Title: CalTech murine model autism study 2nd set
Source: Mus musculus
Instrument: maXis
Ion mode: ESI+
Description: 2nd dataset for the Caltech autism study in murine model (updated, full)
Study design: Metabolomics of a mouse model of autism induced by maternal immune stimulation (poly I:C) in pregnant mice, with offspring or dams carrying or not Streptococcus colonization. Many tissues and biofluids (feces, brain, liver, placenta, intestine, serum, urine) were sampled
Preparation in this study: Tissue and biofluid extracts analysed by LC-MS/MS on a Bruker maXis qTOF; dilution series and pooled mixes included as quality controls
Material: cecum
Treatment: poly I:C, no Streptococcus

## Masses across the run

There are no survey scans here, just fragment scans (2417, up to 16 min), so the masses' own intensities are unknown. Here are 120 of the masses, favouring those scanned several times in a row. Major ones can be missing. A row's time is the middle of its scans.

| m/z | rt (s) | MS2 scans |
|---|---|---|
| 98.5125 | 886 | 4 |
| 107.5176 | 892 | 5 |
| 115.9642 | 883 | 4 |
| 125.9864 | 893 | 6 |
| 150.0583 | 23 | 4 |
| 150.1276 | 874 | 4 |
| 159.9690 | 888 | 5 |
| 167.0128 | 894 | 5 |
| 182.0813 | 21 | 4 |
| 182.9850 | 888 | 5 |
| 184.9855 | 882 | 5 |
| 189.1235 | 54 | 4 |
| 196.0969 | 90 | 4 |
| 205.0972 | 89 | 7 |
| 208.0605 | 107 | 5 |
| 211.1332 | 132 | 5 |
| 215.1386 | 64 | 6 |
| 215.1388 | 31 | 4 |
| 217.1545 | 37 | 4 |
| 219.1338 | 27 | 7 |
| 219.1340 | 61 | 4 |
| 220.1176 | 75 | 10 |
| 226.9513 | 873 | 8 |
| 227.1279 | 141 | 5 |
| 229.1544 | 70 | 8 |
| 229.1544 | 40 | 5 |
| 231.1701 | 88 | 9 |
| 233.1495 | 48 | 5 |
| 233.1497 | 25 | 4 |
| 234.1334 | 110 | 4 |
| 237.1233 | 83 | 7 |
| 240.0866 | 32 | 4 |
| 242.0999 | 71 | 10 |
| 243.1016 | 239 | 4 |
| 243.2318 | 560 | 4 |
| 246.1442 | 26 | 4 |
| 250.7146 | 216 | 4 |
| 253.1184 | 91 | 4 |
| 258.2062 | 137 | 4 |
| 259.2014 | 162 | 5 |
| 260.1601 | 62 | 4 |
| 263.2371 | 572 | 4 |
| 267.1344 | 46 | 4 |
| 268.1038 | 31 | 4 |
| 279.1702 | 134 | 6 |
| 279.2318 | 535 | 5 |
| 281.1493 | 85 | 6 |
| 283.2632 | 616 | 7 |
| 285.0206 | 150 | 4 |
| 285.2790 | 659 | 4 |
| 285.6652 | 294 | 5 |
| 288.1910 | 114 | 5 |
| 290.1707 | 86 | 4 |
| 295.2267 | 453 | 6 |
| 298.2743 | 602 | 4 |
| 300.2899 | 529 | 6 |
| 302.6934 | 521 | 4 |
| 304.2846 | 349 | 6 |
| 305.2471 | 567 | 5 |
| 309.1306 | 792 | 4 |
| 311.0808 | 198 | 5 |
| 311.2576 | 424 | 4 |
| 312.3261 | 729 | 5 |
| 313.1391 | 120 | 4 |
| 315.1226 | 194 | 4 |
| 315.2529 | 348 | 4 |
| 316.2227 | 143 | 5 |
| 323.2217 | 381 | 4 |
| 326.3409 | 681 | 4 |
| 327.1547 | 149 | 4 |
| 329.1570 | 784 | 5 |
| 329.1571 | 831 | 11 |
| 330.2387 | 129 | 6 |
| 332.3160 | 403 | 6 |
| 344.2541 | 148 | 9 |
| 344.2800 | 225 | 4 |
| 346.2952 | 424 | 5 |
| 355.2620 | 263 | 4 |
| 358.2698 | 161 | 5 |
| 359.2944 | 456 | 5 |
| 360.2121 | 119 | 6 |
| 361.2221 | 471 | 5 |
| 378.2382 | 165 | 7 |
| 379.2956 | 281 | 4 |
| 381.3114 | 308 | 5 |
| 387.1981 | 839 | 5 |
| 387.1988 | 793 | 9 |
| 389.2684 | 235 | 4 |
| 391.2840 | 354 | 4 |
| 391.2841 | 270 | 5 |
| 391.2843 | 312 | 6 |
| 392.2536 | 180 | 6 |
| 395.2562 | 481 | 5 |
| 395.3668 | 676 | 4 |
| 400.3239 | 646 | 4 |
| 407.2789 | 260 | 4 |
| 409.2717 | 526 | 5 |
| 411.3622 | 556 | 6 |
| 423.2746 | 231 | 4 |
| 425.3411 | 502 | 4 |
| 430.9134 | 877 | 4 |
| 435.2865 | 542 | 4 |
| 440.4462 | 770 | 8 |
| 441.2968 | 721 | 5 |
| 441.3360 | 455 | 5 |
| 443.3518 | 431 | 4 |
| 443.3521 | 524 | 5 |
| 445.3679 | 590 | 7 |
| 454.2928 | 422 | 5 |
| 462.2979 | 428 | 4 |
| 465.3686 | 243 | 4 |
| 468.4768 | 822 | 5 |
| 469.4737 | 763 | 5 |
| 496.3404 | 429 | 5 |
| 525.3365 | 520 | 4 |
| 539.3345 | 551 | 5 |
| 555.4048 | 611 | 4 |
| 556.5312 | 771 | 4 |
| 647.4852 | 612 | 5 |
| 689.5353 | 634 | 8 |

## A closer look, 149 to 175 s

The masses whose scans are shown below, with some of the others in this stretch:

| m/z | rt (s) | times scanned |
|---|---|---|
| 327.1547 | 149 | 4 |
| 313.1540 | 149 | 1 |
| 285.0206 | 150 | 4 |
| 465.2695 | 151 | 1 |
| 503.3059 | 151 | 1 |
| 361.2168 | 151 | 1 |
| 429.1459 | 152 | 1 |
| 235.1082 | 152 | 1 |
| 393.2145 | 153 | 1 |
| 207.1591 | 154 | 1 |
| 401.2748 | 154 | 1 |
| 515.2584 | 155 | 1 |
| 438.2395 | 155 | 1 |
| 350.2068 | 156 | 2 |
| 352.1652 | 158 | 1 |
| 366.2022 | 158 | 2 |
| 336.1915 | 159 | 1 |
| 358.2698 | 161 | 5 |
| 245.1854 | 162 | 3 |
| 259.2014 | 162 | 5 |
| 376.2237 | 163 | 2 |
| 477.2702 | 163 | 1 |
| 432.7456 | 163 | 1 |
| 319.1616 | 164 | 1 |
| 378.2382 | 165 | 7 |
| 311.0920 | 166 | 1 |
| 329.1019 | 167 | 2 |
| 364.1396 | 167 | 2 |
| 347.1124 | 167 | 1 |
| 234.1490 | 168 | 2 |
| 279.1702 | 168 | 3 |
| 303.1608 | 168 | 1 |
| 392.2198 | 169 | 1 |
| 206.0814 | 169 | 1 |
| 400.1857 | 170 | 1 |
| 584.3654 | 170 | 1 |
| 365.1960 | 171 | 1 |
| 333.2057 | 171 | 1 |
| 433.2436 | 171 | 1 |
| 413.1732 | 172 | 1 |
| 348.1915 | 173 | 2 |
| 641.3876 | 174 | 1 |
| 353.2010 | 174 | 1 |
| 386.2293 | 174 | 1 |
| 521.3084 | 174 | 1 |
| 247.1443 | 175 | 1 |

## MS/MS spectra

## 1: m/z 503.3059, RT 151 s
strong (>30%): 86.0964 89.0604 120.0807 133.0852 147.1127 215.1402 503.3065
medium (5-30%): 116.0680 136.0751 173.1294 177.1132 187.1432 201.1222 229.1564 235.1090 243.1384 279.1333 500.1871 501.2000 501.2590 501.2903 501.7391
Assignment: By mass alone: 147.1127 C6H15N2O2+, 120.0807 C8H10N+, 86.0964 C5H12N+.

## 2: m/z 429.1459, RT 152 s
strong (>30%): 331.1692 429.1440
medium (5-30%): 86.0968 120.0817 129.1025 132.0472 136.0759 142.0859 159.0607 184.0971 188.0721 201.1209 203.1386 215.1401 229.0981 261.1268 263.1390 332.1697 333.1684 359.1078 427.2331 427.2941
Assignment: Likely formula C15H29N2O8PS ([M+H]+, ion C15H30N2O8PS+). Likely class: Carboxylic acids and derivatives.
Ranked candidates for C15H29N2O8PS [M+H]+: butanoyl-4'-phosphopantetheine, CCCC(=O)SCCNC(=O)CCNC(=O)C(O)C(C)(C)COP(=O)(O)O: 0.47; other: 0.53
Peaks: 86.0968 C5H12N+; 120.0817 C8H10N+; 129.1025 C6H13N2O+; 132.0472 C5H10NOS+; 136.0759 C8H10NO+; 142.0859 C7H12NO2+; 184.0971 C9H14NO3+; 203.1386 C9H19N2O3+; 261.1268 C11H21N2O3S+; 263.1390 C14H19N2O3+; 331.1692 C15H27N2O4S+ loss of H3PO4; 429.1440 precursor

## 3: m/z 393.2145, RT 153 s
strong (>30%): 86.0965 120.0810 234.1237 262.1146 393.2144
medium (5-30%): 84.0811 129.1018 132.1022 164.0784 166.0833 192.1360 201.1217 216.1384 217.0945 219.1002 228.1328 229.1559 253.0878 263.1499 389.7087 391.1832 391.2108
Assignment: By mass alone: 132.1022 C6H14NO2+, 129.1018 C6H13N2O+, 120.0810 C8H10N+, 86.0965 C5H12N+, 84.0811 C5H10N+.

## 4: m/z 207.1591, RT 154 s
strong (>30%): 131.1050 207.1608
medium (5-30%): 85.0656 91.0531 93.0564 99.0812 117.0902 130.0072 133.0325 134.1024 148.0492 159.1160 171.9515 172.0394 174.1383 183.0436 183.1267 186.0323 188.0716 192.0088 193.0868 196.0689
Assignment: Ion formula probably C10H23O4+. The call may need more than this one scan. Much of the strong signal is not assigned to this ion.

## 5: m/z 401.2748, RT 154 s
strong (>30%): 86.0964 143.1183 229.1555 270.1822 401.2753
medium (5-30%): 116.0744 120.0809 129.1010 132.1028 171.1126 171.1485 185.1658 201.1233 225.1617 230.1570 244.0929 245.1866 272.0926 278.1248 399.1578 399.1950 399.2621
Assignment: Likely formula C19H36N4O5 ([M+H]+, ion C19H37N4O5+).
Peaks: 86.0964 C5H12N+; 120.0809 C8H10N+; 132.1028 C6H14NO2+; 143.1183 C7H15N2O+; 171.1126 C8H15N2O2+; 171.1485 C9H19N2O+; 201.1233 C9H17N2O3+; 229.1555 C11H21N2O3+; 244.0929 C9H14N3O5+; 245.1866 C12H25N2O3+; 401.2753 precursor

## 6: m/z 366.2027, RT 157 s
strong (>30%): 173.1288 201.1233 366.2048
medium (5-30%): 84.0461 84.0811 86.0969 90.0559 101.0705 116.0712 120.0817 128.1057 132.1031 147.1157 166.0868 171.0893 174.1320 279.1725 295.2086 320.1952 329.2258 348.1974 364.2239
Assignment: Likely formula C18H27N3O5 ([M+H]+, ion C18H28N3O5+).
Ranked candidates for C18H27N3O5 [M+H]+: Ser-Leu-Phe, CC(C)CC(NC(=O)C(N)CO)C(=O)NC(Cc1ccccc1)C(=O)O: 0.21; Ser-Ile-Phe, CCC(C)C(NC(=O)C(N)CO)C(=O)NC(Cc1ccccc1)C(=O)O: 0.11; Leu-Ser-Phe, CC(C)CC(N)C(=O)NC(CO)C(=O)NC(Cc1ccccc1)C(=O)O: 0.10; Thr-Val-Phe, CC(C)C(NC(=O)C(N)C(C)O)C(=O)NC(Cc1ccccc1)C(=O)O: 0.03; other: 0.55
Peaks: 84.0811 C5H10N+; 86.0969 C5H12N+; 90.0559 C3H8NO2+; 101.0705 C4H9N2O+; 116.0712 C5H10NO2+; 120.0817 C8H10N+; 166.0868 C9H12NO2+; 173.1288 C8H17N2O2+; 201.1233 C9H17N2O3+; 366.2048 precursor

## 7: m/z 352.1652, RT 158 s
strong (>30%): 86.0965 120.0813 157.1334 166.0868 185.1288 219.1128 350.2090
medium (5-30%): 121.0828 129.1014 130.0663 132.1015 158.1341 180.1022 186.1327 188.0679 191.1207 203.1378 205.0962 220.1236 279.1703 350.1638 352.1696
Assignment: Tentatively H-phe-trp-oh, NC(Cc1ccccc1)C(=O)NC(Cc1c[nH]c2ccccc12)C(=O)O or a related isomer (C20H21N3O3, [M+H]+).

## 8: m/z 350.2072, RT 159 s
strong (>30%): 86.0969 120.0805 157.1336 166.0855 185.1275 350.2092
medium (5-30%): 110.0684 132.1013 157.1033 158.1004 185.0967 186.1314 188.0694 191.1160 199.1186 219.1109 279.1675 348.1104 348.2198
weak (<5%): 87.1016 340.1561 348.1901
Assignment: Tentatively Ala-Leu-Phe, CC(C)CC(NC(=O)C(C)N)C(=O)NC(Cc1ccccc1)C(=O)O or a related isomer (C18H27N3O4, [M+H]+).
Ranked candidates for C18H27N3O4 [M+H]+: Ala-Leu-Phe, CC(C)CC(NC(=O)C(C)N)C(=O)NC(Cc1ccccc1)C(=O)O: 0.40; Ala-Ile-Phe, CCC(C)C(NC(=O)C(C)N)C(=O)NC(Cc1ccccc1)C(=O)O: 0.04; Ala-Phe-Leu, CC(C)CC(NC(=O)C(Cc1ccccc1)NC(=O)C(C)N)C(=O)O: 0.03; other: 0.53
Peaks: 86.0969 C5H12N+; 120.0805 C8H10N+; 132.1013 C6H14NO2+; 157.1336 C8H17N2O+; 166.0855 C9H12NO2+; 185.0967 C13H13O+; 185.1275 C9H17N2O2+; 350.2092 precursor

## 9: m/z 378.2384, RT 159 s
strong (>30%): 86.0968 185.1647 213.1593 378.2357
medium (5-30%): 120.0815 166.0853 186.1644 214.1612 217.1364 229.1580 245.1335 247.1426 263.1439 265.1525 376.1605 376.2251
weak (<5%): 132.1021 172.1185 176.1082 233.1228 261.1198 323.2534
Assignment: Likely formula C20H31N3O4 ([M+H]+, ion C20H32N3O4+).
Ranked candidates for C20H31N3O4 [M+H]+: Leu-Val-Phe, CC(C)CC(N)C(=O)NC(C(=O)NC(Cc1ccccc1)C(=O)O)C(C)C: 0.15; Ile-Val-Phe, CCC(C)C(N)C(=O)NC(C(=O)NC(Cc1ccccc1)C(=O)O)C(C)C: 0.08; Val-Ile-Phe, CCC(C)C(NC(=O)C(N)C(C)C)C(=O)NC(Cc1ccccc1)C(=O)O: 0.05; Val-Leu-Phe, CC(C)CC(NC(=O)C(N)C(C)C)C(=O)NC(Cc1ccccc1)C(=O)O: 0.04; other: 0.68
Peaks: 86.0968 C5H12N+; 120.0815 C8H10N+; 166.0853 C9H12NO2+; 185.1647 C10H21N2O+; 213.1593 C11H21N2O2+; 229.1580 C16H21O+; 263.1439 C19H19O+; 378.2357 precursor

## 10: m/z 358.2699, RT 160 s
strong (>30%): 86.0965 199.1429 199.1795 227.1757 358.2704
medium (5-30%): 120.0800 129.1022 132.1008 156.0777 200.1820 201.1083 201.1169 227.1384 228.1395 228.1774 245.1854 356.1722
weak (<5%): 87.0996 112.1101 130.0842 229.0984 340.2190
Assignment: Likely formula C18H35N3O4 ([M+H]+, ion C18H36N3O4+).
Ranked candidates for C18H35N3O4 [M+H]+: Leu-leu-leu, CC(C)CC(N)C(=O)NC(CC(C)C)C(=O)NC(CC(C)C)C(=O)O: 0.14; Ile-Ile-Ile, CCC(C)C(N)C(=O)NC(C(=O)NC(C(=O)O)C(C)CC)C(C)CC: 0.04; Ile-Leu-Leu, CCC(C)C(N)C(=O)NC(CC(C)C)C(=O)NC(CC(C)C)C(=O)O: 0.03; Leu-Ile-Leu, CCC(C)C(NC(=O)C(N)CC(C)C)C(=O)NC(CC(C)C)C(=O)O: 0.03; other: 0.76
Peaks: 86.0965 C5H12N+; 120.0800 C8H10N+; 129.1022 C6H13N2O+; 199.1795 C11H23N2O+; 227.1384 C11H19N2O3+; 227.1757 C12H23N2O2+; 245.1854 C12H25N2O3+; 358.2704 precursor

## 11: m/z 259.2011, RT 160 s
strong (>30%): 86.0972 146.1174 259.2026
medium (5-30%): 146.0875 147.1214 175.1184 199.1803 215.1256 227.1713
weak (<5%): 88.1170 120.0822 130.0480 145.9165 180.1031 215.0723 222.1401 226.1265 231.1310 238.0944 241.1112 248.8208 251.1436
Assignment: Likely formula C13H26N2O3 ([M+H]+, ion C13H27N2O3+).
Ranked candidates for C13H26N2O3 [M+H]+: Leu-leu-ome, COC(=O)C(CC(C)C)NC(=O)C(N)CC(C)C: 0.18; CCC(C)C(NC(=O)C(N)CC(C)C)C(=O)OC (in silico): 0.11; other: 0.71
Peaks: 86.0972 C5H12N+; 146.1174 C7H16NO2+; 199.1803 C11H23N2O+ loss of C2H4O2; 259.2026 precursor

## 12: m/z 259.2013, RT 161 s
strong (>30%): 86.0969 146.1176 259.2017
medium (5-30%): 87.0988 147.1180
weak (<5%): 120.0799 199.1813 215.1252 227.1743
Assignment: Tentatively Leu-leu-ome, COC(=O)C(CC(C)C)NC(=O)C(N)CC(C)C or a related isomer (C13H26N2O3, [M+H]+).
Peaks: 86.0969 C5H12N+; 146.1176 C7H16NO2+; 199.1813 C11H23N2O+ loss of C2H4O2; 259.2017 precursor

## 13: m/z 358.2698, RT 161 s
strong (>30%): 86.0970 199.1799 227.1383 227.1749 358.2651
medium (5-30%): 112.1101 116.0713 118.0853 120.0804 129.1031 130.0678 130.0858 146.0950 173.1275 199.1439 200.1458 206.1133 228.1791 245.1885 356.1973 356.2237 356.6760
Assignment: Ion formula probably C18H36N3O4+.
Ranked candidates for C18H35N3O4 [M+H]+: Leu-leu-leu, CC(C)CC(N)C(=O)NC(CC(C)C)C(=O)NC(CC(C)C)C(=O)O: 0.14; Ile-Ile-Ile, CCC(C)C(N)C(=O)NC(C(=O)NC(C(=O)O)C(C)CC)C(C)CC: 0.11; Ile-Leu-Leu, CCC(C)C(N)C(=O)NC(CC(C)C)C(=O)NC(CC(C)C)C(=O)O: 0.08; Leu-Ile-Ile, CCC(C)C(NC(=O)C(NC(=O)C(N)CC(C)C)C(C)CC)C(=O)O: 0.06; Leu-Leu-Ile, CCC(C)C(NC(=O)C(CC(C)C)NC(=O)C(N)CC(C)C)C(=O)O: 0.06; other: 0.55
Peaks: 86.0970 C5H12N+; 116.0713 C5H10NO2+; 118.0853 C5H12NO2+; 120.0804 C8H10N+; 129.1031 C6H13N2O+; 130.0858 C6H12NO2+; 173.1275 C8H17N2O2+; 199.1439 C10H19N2O2+; 199.1799 C11H23N2O+; 206.1133 C7H16N3O4+; 227.1383 C11H19N2O3+; 227.1749 C12H23N2O2+; 245.1885 C15H23N3+•

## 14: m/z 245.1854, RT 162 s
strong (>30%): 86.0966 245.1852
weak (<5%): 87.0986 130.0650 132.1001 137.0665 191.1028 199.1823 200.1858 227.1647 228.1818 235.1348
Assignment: Likely formula C12H24N2O3 ([M+H]+, ion C12H25N2O3+). Likely class: Carboxylic acids and derivatives. A better scan would help confirm this.
Ranked candidates for C12H24N2O3 [M+H]+: Leucylleucine, CC(C)CC(N)C(=O)NC(CC(C)C)C(=O)O: 0.08; H-Leu-Ile-OH, CCC(C)C(NC(=O)C(N)CC(C)C)C(=O)O: 0.04; other: 0.88
Peaks: 86.0966 C5H12N+; 245.1852 precursor

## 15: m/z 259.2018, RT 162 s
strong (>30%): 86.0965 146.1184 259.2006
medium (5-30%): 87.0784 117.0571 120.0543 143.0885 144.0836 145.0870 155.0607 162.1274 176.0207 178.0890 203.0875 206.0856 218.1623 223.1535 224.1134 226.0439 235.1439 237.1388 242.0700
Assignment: Likely formula C13H26N2O3 ([M+H]+, ion C13H27N2O3+).
Ranked candidates for C13H26N2O3 [M+H]+: Leu-leu-ome, COC(=O)C(CC(C)C)NC(=O)C(N)CC(C)C: 0.14; methyl 2-(3-isopentylureido)-3-methylpentanoate, CCC(C)C(NC(=O)NCCC(C)C)C(=O)OC: 0.04; other: 0.82
Peaks: 86.0965 C5H12N+; 117.0571 C8H7N+•; 146.1184 C7H16NO2+; 162.1274 C11H16N+; 259.2006 precursor

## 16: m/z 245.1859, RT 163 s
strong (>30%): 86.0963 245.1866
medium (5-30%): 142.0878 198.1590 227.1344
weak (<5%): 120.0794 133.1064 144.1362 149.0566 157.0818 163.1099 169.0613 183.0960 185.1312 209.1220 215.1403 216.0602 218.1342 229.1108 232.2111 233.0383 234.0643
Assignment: Likely formula C12H24N2O3 ([M+H]+, ion C12H25N2O3+).
Peaks: 86.0963 C5H12N+; 245.1866 precursor

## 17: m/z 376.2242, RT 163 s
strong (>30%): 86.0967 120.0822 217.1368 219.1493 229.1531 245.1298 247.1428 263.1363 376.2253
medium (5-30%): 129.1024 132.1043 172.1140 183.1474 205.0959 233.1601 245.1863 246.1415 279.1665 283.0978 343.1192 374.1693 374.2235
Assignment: By mass alone: 129.1024 C6H13N2O+, 86.0967 C5H12N+.

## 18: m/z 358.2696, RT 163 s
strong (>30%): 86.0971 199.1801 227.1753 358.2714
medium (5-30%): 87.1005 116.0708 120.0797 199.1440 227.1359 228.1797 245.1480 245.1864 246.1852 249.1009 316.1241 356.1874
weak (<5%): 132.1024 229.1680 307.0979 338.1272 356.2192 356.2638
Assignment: Likely formula C18H35N3O4 ([M+H]+, ion C18H36N3O4+).
Ranked candidates for C18H35N3O4 [M+H]+: Leu-leu-leu, CC(C)CC(N)C(=O)NC(CC(C)C)C(=O)NC(CC(C)C)C(=O)O: 0.14; Ile-Ile-Ile, CCC(C)C(N)C(=O)NC(C(=O)NC(C(=O)O)C(C)CC)C(C)CC: 0.04; Ile-Leu-Leu, CCC(C)C(N)C(=O)NC(CC(C)C)C(=O)NC(CC(C)C)C(=O)O: 0.03; Leu-Ile-Leu, CCC(C)C(NC(=O)C(N)CC(C)C)C(=O)NC(CC(C)C)C(=O)O: 0.03; other: 0.76
Peaks: 86.0971 C5H12N+; 116.0708 C5H10NO2+; 199.1440 C10H19N2O2+; 199.1801 C11H23N2O+; 227.1753 C12H23N2O2+; 245.1864 C12H25N2O3+; 246.1852 C16H24NO+; 358.2714 precursor

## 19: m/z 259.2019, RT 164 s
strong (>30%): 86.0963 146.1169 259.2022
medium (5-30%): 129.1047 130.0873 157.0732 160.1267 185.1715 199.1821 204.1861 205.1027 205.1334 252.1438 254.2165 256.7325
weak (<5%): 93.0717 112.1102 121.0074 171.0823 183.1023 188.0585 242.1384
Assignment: Likely formula C13H26N2O3 ([M+H]+, ion C13H27N2O3+).
Ranked candidates for C13H26N2O3 [M+H]+: Leu-leu-ome, COC(=O)C(CC(C)C)NC(=O)C(N)CC(C)C: 0.06; methyl 2-(3-isopentylureido)-3-methylpentanoate, CCC(C)C(NC(=O)NCCC(C)C)C(=O)OC: 0.06; CCC(C)C(NC(=O)C(N)CC(C)C)C(=O)OC (in silico): 0.05; other: 0.83
Peaks: 86.0963 C5H12N+; 146.1169 C7H16NO2+; 259.2022 precursor

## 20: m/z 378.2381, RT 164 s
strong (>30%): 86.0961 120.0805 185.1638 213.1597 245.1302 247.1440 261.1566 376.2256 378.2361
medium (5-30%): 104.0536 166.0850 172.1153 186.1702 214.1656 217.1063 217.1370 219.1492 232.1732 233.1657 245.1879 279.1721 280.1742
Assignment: By mass alone: 120.0805 C8H10N+, 86.0961 C5H12N+.

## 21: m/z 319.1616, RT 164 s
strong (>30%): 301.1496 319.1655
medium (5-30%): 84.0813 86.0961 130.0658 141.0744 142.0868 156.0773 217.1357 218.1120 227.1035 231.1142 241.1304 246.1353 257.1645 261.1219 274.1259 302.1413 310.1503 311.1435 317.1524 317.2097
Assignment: By mass alone: 142.0868 C7H12NO2+, 86.0961 C5H12N+, 84.0813 C5H10N+.

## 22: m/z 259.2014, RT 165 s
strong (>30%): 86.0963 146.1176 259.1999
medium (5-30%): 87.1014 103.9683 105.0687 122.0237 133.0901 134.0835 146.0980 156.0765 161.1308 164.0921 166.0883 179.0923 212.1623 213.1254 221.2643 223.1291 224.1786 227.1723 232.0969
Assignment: By mass alone: 146.1176 C7H16NO2+, 86.0963 C5H12N+.

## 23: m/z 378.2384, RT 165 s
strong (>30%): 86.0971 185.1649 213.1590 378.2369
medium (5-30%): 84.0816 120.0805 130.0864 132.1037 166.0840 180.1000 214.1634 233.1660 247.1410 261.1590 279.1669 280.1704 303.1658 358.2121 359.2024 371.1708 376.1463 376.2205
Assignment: Tentatively Val-Leu-Phe, CC(C)CC(NC(=O)C(N)C(C)C)C(=O)NC(Cc1ccccc1)C(=O)O or a related isomer (C20H31N3O4, [M+H]+).
Peaks: 84.0816 C5H10N+; 86.0971 C5H12N+; 120.0805 C8H10N+; 130.0864 C6H12NO2+; 185.1649 C10H21N2O+; 213.1590 C11H21N2O2+; 261.1590 C15H21N2O2+; 378.2369 precursor

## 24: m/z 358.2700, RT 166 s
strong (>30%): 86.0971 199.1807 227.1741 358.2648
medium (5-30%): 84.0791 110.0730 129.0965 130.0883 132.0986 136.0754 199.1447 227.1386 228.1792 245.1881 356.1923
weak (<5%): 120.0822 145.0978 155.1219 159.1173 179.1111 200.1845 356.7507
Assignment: The ion is C18H36N3O4+.
Peaks: 86.0971 C5H12N+; 136.0754 C8H10NO+; 145.0978 C6H13N2O2+; 159.1173 C12H15+; 199.1447 C10H19N2O2+; 199.1807 C11H23N2O+; 227.1386 C11H19N2O3+; 245.1881 C15H23N3+•

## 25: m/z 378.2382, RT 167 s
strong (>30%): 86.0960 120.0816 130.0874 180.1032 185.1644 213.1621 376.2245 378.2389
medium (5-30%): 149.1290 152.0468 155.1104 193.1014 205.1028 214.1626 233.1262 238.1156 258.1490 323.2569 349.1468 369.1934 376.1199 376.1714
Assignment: Ion formula probably C20H32N3O4+.

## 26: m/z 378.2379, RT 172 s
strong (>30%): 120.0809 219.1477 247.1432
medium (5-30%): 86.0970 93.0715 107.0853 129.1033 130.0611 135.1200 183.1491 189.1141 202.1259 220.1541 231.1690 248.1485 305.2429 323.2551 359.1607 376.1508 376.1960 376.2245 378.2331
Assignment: Likely formula C20H31N3O4 ([M+H]+, ion C20H32N3O4+).
Ranked candidates for C20H31N3O4 [M+H]+: Phe-Val-Leu, CC(C)CC(NC(=O)C(NC(=O)C(N)Cc1ccccc1)C(C)C)C(=O)O: 0.31; Phe-Val-Ile, CCC(C)C(NC(=O)C(NC(=O)C(N)Cc1ccccc1)C(C)C)C(=O)O: 0.10; other: 0.59
Peaks: 86.0970 C5H12N+; 107.0853 C8H11+; 120.0809 C8H10N+; 130.0611 C4H8N3O2+; 183.1491 C10H19N2O+; 189.1141 C12H15NO+•; 220.1541 C10H22NO4+; 247.1432 C14H19N2O2+

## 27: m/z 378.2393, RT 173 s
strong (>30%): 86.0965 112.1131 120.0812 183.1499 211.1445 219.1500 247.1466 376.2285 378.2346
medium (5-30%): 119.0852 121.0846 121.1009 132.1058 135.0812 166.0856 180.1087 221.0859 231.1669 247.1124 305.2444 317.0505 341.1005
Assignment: Likely formula C20H31N3O4 ([M+H]+, ion C20H32N3O4+).
Ranked candidates for C20H31N3O4 [M+H]+: Phe-Val-Leu, CC(C)CC(NC(=O)C(NC(=O)C(N)Cc1ccccc1)C(C)C)C(=O)O: 0.19; Phe-Val-Ile, CCC(C)C(NC(=O)C(NC(=O)C(N)Cc1ccccc1)C(C)C)C(=O)O: 0.05; other: 0.76
Peaks: 86.0965 C5H12N+; 112.1131 C7H14N+; 119.0852 C9H11+; 120.0812 C8H10N+; 121.1009 C9H13+; 135.0812 C9H11O+; 166.0856 C9H12NO2+; 183.1499 C10H19N2O+; 211.1445 C11H19N2O2+; 219.1500 C13H19N2O+; 378.2346 precursor

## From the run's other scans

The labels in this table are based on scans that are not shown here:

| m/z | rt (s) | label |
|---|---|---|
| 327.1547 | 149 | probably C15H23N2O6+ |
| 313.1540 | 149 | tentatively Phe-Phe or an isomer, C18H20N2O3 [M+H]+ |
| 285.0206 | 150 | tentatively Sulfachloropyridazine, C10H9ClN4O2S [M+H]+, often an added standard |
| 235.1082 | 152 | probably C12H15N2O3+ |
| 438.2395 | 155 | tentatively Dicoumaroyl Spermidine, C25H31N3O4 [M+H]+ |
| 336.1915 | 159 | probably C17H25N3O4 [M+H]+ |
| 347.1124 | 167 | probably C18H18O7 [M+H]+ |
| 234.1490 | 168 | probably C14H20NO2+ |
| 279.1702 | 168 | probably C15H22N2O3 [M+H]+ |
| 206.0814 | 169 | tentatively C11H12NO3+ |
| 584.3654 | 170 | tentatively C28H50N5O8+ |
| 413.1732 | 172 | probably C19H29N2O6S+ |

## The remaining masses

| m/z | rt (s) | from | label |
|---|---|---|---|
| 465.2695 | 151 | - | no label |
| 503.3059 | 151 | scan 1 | no label |
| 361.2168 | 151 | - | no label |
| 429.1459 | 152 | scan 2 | probably C15H29N2O8PS [M+H]+ |
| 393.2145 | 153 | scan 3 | no label |
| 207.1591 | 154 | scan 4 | tentatively C10H23O4+ (the spectrum may be mixed) |
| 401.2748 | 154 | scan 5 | probably C19H36N4O5 [M+H]+ |
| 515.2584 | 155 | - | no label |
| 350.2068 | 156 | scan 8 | tentatively Ala-Leu-Phe or an isomer, C18H27N3O4 [M+H]+ |
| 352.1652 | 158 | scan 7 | tentatively H-phe-trp-oh or an isomer, C20H21N3O3 [M+H]+ |
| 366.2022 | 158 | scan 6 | probably C18H27N3O5 [M+H]+ |
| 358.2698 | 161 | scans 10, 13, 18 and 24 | probably C18H35N3O4 [M+H]+ |
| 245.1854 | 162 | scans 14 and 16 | probably C12H24N2O3 [M+H]+ |
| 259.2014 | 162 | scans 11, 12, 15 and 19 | tentatively Leu-leu-ome or an isomer, C13H26N2O3 [M+H]+ |
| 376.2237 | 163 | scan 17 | no label |
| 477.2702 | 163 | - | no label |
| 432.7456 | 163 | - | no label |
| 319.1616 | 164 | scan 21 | no label |
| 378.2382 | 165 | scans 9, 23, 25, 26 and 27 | tentatively Val-Leu-Phe or an isomer, C20H31N3O4 [M+H]+ |
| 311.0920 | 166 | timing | probably [M+H-2H2O]+ of the molecule that gives 347.1124 (C18H18O7) |
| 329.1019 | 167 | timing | probably [M+H-H2O]+ of the molecule that gives 347.1124 (C18H18O7) |
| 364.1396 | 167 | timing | probably [M+NH4]+ of the molecule that gives 347.1124 (C18H18O7) |
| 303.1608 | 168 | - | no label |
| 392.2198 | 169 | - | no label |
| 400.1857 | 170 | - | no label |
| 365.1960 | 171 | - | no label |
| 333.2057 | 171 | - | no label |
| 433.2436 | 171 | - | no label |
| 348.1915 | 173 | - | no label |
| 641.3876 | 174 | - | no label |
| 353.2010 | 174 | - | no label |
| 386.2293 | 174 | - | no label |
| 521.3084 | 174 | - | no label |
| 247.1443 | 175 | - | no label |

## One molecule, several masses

- At 167 s, 4 masses probably come from one molecule, C18H18O7: 347.1124 [M+H]+, 364.1396 [M+NH4]+, 329.1019 [M+H-H2O]+ and 311.0920 [M+H-2H2O]+.